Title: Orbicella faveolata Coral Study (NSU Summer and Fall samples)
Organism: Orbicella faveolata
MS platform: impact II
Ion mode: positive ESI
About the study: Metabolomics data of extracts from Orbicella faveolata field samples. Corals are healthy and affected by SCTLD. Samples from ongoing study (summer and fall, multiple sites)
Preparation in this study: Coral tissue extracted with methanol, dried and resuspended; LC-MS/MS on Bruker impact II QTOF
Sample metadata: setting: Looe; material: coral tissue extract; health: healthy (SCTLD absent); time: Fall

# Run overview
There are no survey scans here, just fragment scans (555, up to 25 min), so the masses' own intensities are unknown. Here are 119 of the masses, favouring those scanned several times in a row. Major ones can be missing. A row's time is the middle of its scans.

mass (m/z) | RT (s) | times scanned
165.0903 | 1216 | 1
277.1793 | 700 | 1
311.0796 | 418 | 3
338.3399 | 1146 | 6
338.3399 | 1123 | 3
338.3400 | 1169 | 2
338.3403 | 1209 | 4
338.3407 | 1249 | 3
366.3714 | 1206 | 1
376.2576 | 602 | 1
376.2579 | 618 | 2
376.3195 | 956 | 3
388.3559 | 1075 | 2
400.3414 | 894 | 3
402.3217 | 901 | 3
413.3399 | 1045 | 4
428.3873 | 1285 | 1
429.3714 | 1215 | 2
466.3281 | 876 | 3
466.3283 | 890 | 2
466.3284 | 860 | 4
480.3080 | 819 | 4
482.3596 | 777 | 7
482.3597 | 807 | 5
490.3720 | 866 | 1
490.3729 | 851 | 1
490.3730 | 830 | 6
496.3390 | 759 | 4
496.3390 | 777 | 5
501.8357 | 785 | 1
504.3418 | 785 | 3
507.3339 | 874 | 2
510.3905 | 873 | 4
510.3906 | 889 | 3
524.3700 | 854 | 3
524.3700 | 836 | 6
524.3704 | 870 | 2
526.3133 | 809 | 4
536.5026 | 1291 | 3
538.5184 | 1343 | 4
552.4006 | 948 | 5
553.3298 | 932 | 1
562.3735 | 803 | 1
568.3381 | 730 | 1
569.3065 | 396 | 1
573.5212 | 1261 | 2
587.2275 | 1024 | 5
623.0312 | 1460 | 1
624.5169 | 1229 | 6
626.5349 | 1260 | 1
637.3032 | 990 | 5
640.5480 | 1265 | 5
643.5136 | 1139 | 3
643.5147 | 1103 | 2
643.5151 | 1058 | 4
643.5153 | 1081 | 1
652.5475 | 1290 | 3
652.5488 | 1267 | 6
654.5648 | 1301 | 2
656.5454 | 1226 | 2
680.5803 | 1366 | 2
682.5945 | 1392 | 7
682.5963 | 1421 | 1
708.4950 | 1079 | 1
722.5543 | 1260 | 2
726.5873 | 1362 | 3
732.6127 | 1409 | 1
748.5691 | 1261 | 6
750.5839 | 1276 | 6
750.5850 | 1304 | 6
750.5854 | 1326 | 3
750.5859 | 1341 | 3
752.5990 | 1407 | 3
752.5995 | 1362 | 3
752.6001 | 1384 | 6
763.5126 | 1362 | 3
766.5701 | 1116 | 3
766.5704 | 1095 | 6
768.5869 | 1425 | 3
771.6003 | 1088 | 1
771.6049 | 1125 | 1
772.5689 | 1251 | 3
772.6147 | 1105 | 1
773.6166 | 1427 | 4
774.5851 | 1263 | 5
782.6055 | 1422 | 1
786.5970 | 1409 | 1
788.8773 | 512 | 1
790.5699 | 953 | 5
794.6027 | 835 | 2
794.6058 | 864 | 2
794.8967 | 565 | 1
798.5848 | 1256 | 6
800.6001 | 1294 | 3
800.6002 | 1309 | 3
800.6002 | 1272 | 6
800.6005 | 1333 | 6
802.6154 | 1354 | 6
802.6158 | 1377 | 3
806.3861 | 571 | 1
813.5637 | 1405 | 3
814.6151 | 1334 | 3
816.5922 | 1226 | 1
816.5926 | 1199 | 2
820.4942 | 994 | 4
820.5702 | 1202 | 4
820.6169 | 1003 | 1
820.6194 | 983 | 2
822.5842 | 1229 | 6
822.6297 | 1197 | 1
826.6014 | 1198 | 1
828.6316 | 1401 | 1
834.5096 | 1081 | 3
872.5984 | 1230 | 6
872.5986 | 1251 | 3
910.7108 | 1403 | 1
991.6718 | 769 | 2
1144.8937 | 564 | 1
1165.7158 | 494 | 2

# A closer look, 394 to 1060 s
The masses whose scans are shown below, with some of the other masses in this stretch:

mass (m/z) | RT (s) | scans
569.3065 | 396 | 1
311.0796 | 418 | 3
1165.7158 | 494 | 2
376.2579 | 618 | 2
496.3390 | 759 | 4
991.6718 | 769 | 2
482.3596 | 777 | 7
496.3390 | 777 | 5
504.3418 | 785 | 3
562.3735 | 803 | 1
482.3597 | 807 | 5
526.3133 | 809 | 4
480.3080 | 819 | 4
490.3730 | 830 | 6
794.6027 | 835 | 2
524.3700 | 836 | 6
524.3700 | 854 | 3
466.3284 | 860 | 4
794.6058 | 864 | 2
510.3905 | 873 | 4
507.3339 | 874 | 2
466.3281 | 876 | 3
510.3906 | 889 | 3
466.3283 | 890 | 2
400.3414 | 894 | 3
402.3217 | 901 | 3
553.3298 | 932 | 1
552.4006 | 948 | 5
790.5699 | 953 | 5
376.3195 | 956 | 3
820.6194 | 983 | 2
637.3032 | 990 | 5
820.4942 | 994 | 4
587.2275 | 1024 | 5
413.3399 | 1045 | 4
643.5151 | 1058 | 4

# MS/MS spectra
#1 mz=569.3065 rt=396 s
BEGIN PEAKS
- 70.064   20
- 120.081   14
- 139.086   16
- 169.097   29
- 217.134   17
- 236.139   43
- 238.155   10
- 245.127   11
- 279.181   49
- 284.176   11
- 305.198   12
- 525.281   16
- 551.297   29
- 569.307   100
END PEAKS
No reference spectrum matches. No confident formula. Mass differences fit H2O to 551.297. Small ions: 120.081 C8H10N+, 70.064 C4H8N+. Possible markers: 120.081 (phenylalanine immonium), 70.064 (proline immonium).

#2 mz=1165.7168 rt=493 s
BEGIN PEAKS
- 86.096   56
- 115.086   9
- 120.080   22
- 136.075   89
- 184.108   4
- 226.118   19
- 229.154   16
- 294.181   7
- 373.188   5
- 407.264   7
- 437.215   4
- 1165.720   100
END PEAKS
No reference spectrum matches. No confident formula. Small ions: 120.080 C8H10N+, 115.086 C5H11N2O+, 86.096 C5H12N+. Possible markers: 120.080 (phenylalanine immonium), 86.096 (leucine or isoleucine immonium).

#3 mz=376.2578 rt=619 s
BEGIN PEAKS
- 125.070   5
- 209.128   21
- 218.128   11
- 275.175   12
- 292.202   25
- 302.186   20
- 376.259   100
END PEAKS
[M+H]+ of C21H33N3O3; best candidate, uncertain: CC(C)(C)C(=O)Nc1cc(NC(=O)C(C)(C)C)cc(NC(=O)C(C)(C)C)c1. Estimated probability 0.68. Likely class: Benzene and substituted derivatives.
Possible structures for C21H33N3O3 [M+H]+ (probability):
CC(C)(C)C(=O)Nc1cc(NC(=O)C(C)(C)C)cc(NC(=O)C(C)(C)C)c1 (0.68)
something else (0.32)
Assigned peaks:
125.070: C6H9N2O+
209.128: C11H17N2O2+
218.128: C12H16N3O+
275.175: C16H23N2O2+
292.202: C16H26N3O2+ (C5H8O lost)
302.186: C17H24N3O2+ (C4H10O lost)
376.259: C21H34N3O3+ (precursor)

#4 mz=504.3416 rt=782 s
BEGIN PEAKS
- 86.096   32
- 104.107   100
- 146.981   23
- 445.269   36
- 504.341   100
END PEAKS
Tentatively the lipid LPC O-16:0 (C24H52NO6P, [M+Na]+). Estimated probability 0.64.
Assigned peaks:
86.096: C5H12N+
104.107: C5H14NO+
146.981: C2H5NaO4P+
445.269: C21H43NaO6P+ (C3H9N lost)
504.341: C24H52NNaO6P+ (precursor)

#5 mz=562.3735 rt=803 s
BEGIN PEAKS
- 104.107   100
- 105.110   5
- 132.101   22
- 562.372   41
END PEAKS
[M+H]+ of C32H51NO7; a weak lead is LDGCC 22:6, CCC=CCC=CCC=CCC=CCC=CCC=CCCC(=O)OCC(O)COC(OCC[N+](C)(C)C)C(=O)[O-] or something close to it. Estimated probability 0.66. Likely class: Glycerolipids.
Assigned peaks:
104.107: C5H14NO+
132.101: C6H14NO2+
562.372: C32H52NO7+ (precursor)

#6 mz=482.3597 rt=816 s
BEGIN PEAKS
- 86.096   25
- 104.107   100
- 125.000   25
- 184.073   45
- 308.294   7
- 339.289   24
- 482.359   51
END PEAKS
Likely the lipid LPC O-16:0 (C24H52NO6P, [M+H]+). Estimated probability 0.73.
Assigned peaks:
86.096: C5H12N+
104.107: C5H14NO+
125.000: C2H6O4P+
339.289: C21H39O3+
482.359: C24H53NO6P+ (precursor)

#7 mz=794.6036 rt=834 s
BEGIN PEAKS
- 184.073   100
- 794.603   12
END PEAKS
Ion C46H85NO7P+, likely [M+H]+ of C46H84NO7P; structure open. This scan alone may not settle the call. Estimated probability 0.71.

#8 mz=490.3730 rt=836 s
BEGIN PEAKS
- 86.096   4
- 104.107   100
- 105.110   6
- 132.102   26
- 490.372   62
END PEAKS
[M+H]+ of C26H51NO7; probably LDGCC 16:0, CCCCCCCCCCCCCCCC(=O)OCC(O)COC(OCC[N+](C)(C)C)C(=O)[O-] or a near isomer. Estimated probability 0.84.
Assigned peaks:
86.096: C5H12N+
104.107: C5H14NO+
132.102: C6H14NO2+
490.372: C26H52NO7+ (precursor)

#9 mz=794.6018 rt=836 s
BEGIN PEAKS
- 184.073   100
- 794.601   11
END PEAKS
Ion C46H85NO7P+, likely [M+H]+ of C46H84NO7P; structure open. This scan alone may not settle the call. Estimated probability 0.71.

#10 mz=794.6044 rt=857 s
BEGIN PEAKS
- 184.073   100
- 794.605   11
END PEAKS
Ion C46H85NO7P+, likely [M+H]+ of C46H84NO7P; structure open. Estimated probability 0.87. Likely class: Glycerophospholipids. This scan alone may not settle the call.

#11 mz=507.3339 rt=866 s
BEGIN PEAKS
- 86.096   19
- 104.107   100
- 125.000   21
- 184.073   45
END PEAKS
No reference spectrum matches. No confident formula. Small ions: 104.107 C5H14NO+, 86.096 C5H12N+. Possible markers: 104.107 (choline).

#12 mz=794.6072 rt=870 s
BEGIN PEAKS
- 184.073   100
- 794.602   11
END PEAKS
Ion C46H85NO7P+, likely [M+H]+ of C46H84NO7P; structure open. Estimated probability 0.88. Likely class: Glycerophospholipids. This scan alone may not settle the call.

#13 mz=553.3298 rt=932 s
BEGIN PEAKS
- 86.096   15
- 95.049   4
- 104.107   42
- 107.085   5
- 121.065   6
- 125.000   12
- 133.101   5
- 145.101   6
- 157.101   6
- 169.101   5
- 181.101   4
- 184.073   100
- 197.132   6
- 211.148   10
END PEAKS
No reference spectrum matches. No confident formula. Small ions: 157.101 C12H13+, 145.101 C11H13+, 133.101 C10H13+, 121.065 C8H9O+, 107.085 C8H11+, 104.107 C5H14NO+, 86.096 C5H12N+. Possible markers: 104.107 (choline).

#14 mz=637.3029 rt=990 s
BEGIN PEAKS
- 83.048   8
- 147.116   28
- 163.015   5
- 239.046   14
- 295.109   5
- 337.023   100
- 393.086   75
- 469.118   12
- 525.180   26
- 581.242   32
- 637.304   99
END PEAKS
[M+H]+ of C33H50O8P2; best candidate, uncertain: CC(C)(C)c1ccc(OP2(=O)OCC3(CO2)COP(=O)(Oc2ccc(C(C)(C)C)cc2C(C)(C)C)OC3)c(C(C)(C)C)c1. Estimated probability 0.63.
Possible structures for C33H50O8P2 [M+H]+ (probability):
CC(C)(C)c1ccc(OP2(=O)OCC3(CO2)COP(=O)(Oc2ccc(C(C)(C)C)cc2C(C)(C)C)OC3)c(C(C)(C)C)c1 (0.63)
something else (0.37)
Assigned peaks:
83.048: C5H7O+
147.116: C11H15+
163.015: C5H8O4P+
239.046: C11H12O4P+
295.109: C15H20O4P+
393.086: C15H23O8P2+
469.118: C21H27O8P2+
525.180: C25H35O8P2+
581.242: C29H43O8P2+ (C4H8 lost)
637.304: C33H51O8P2+ (precursor)

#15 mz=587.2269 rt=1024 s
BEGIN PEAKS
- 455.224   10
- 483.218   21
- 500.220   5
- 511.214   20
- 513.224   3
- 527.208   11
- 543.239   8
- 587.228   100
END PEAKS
Ion formula probably C35H31N4O5+. This scan alone may not settle the call. Estimated probability 0.72.
Possible structures for C35H30N4O5 [M+H]+ (probability):
C=CC1=C(C)c2cc3[nH]c(c(C=CC(=O)O)c3C)c3c4nc(cc5[nH]c(cc1n2)c(C)c5C=C)C(C)=C4C(=O)C3C(=O)OC (0.27)
something else (0.73)
Assigned peaks:
455.224: C31H27N4+
483.218: C32H27N4O+
500.220: C34H30NO3+ (CHN3O2 lost)
511.214: C33H27N4O2+ (C2H4O3 lost)
527.208: C33H27N4O3+ (C2H4O2 lost)
543.239: C34H31N4O3+ (CO2 lost)
587.228: C35H31N4O5+ (precursor)

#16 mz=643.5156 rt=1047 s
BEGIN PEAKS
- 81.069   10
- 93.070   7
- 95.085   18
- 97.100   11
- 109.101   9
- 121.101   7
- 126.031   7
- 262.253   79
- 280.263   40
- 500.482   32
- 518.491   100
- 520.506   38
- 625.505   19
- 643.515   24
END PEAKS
Ion C36H72N2O5P+, likely [M+H]+ of C36H71N2O5P; structure open. Estimated probability 0.71.
Possible structures for C36H71N2O5P [M+H]+ (probability):
CCCCCCCCCC=CCCC=CC(O)C(COP(=O)(O)CCN)NC(=O)CCCCCCCCCCCCCCC (0.57)
something else (0.43)
Assigned peaks:
81.069: C6H9+
93.070: C7H9+
95.085: C7H11+
97.100: C7H13+
109.101: C8H13+
121.101: C9H13+
126.031: C2H9NO3P+
262.253: C18H32N+
280.263: C18H34NO+
500.482: C34H62NO+
518.491: C34H64NO2+
520.506: C34H66NO2+
625.505: C36H70N2O4P+ (H2O lost)
643.515: C36H72N2O5P+ (precursor)

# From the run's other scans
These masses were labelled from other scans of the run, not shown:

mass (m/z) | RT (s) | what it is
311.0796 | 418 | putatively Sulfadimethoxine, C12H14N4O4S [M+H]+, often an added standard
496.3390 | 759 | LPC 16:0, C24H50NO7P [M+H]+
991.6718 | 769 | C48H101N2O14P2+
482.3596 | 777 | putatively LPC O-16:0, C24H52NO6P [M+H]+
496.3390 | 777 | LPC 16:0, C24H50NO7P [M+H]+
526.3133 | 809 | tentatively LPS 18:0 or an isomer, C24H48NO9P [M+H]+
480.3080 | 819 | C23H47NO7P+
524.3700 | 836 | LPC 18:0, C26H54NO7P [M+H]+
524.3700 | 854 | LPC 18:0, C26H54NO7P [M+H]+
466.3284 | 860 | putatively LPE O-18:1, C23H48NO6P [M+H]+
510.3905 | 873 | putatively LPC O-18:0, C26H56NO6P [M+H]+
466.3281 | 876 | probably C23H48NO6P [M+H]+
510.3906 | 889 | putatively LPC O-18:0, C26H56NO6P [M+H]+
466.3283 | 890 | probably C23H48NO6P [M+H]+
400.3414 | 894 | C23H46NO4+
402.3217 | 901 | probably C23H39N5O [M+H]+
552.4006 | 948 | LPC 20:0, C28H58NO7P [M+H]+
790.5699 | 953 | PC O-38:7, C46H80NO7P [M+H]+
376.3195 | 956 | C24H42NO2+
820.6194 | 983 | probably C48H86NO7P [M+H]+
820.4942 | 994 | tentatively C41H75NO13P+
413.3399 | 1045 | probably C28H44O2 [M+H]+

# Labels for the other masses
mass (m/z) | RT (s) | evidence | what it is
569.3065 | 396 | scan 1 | unknown
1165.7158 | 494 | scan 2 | unknown
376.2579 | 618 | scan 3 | tentatively CC(C)(C)C(=O)Nc1cc(NC(=O)C(C)(C)C)cc(NC(=O)C(C)(C)C)c1, C21H33N3O3 [M+H]+, usually a lab contaminant
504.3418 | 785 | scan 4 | tentatively LPC O-16:0, C24H52NO6P [M+Na]+
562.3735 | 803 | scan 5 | tentatively LDGCC 22:6 or an isomer, C32H51NO7 [M+H]+
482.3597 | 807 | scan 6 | likely LPC O-16:0, C24H52NO6P [M+H]+
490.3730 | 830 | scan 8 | likely LDGCC 16:0 or an isomer, C26H51NO7 [M+H]+
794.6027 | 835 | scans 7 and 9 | probably C46H84NO7P [M+H]+
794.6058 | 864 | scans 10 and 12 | probably C46H84NO7P [M+H]+
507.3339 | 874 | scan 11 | unknown
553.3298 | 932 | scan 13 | unknown
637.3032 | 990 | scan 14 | tentatively CC(C)(C)c1ccc(OP2(=O)OCC3(CO2)COP(=O)(Oc2ccc(C(C)(C)C)cc2C(C)(C)C)OC3)c(C(C)(C)C)c1, C33H50O8P2 [M+H]+, usually a lab contaminant
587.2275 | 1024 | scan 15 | tentatively C35H31N4O5+
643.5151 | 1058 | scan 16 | probably C36H71N2O5P [M+H]+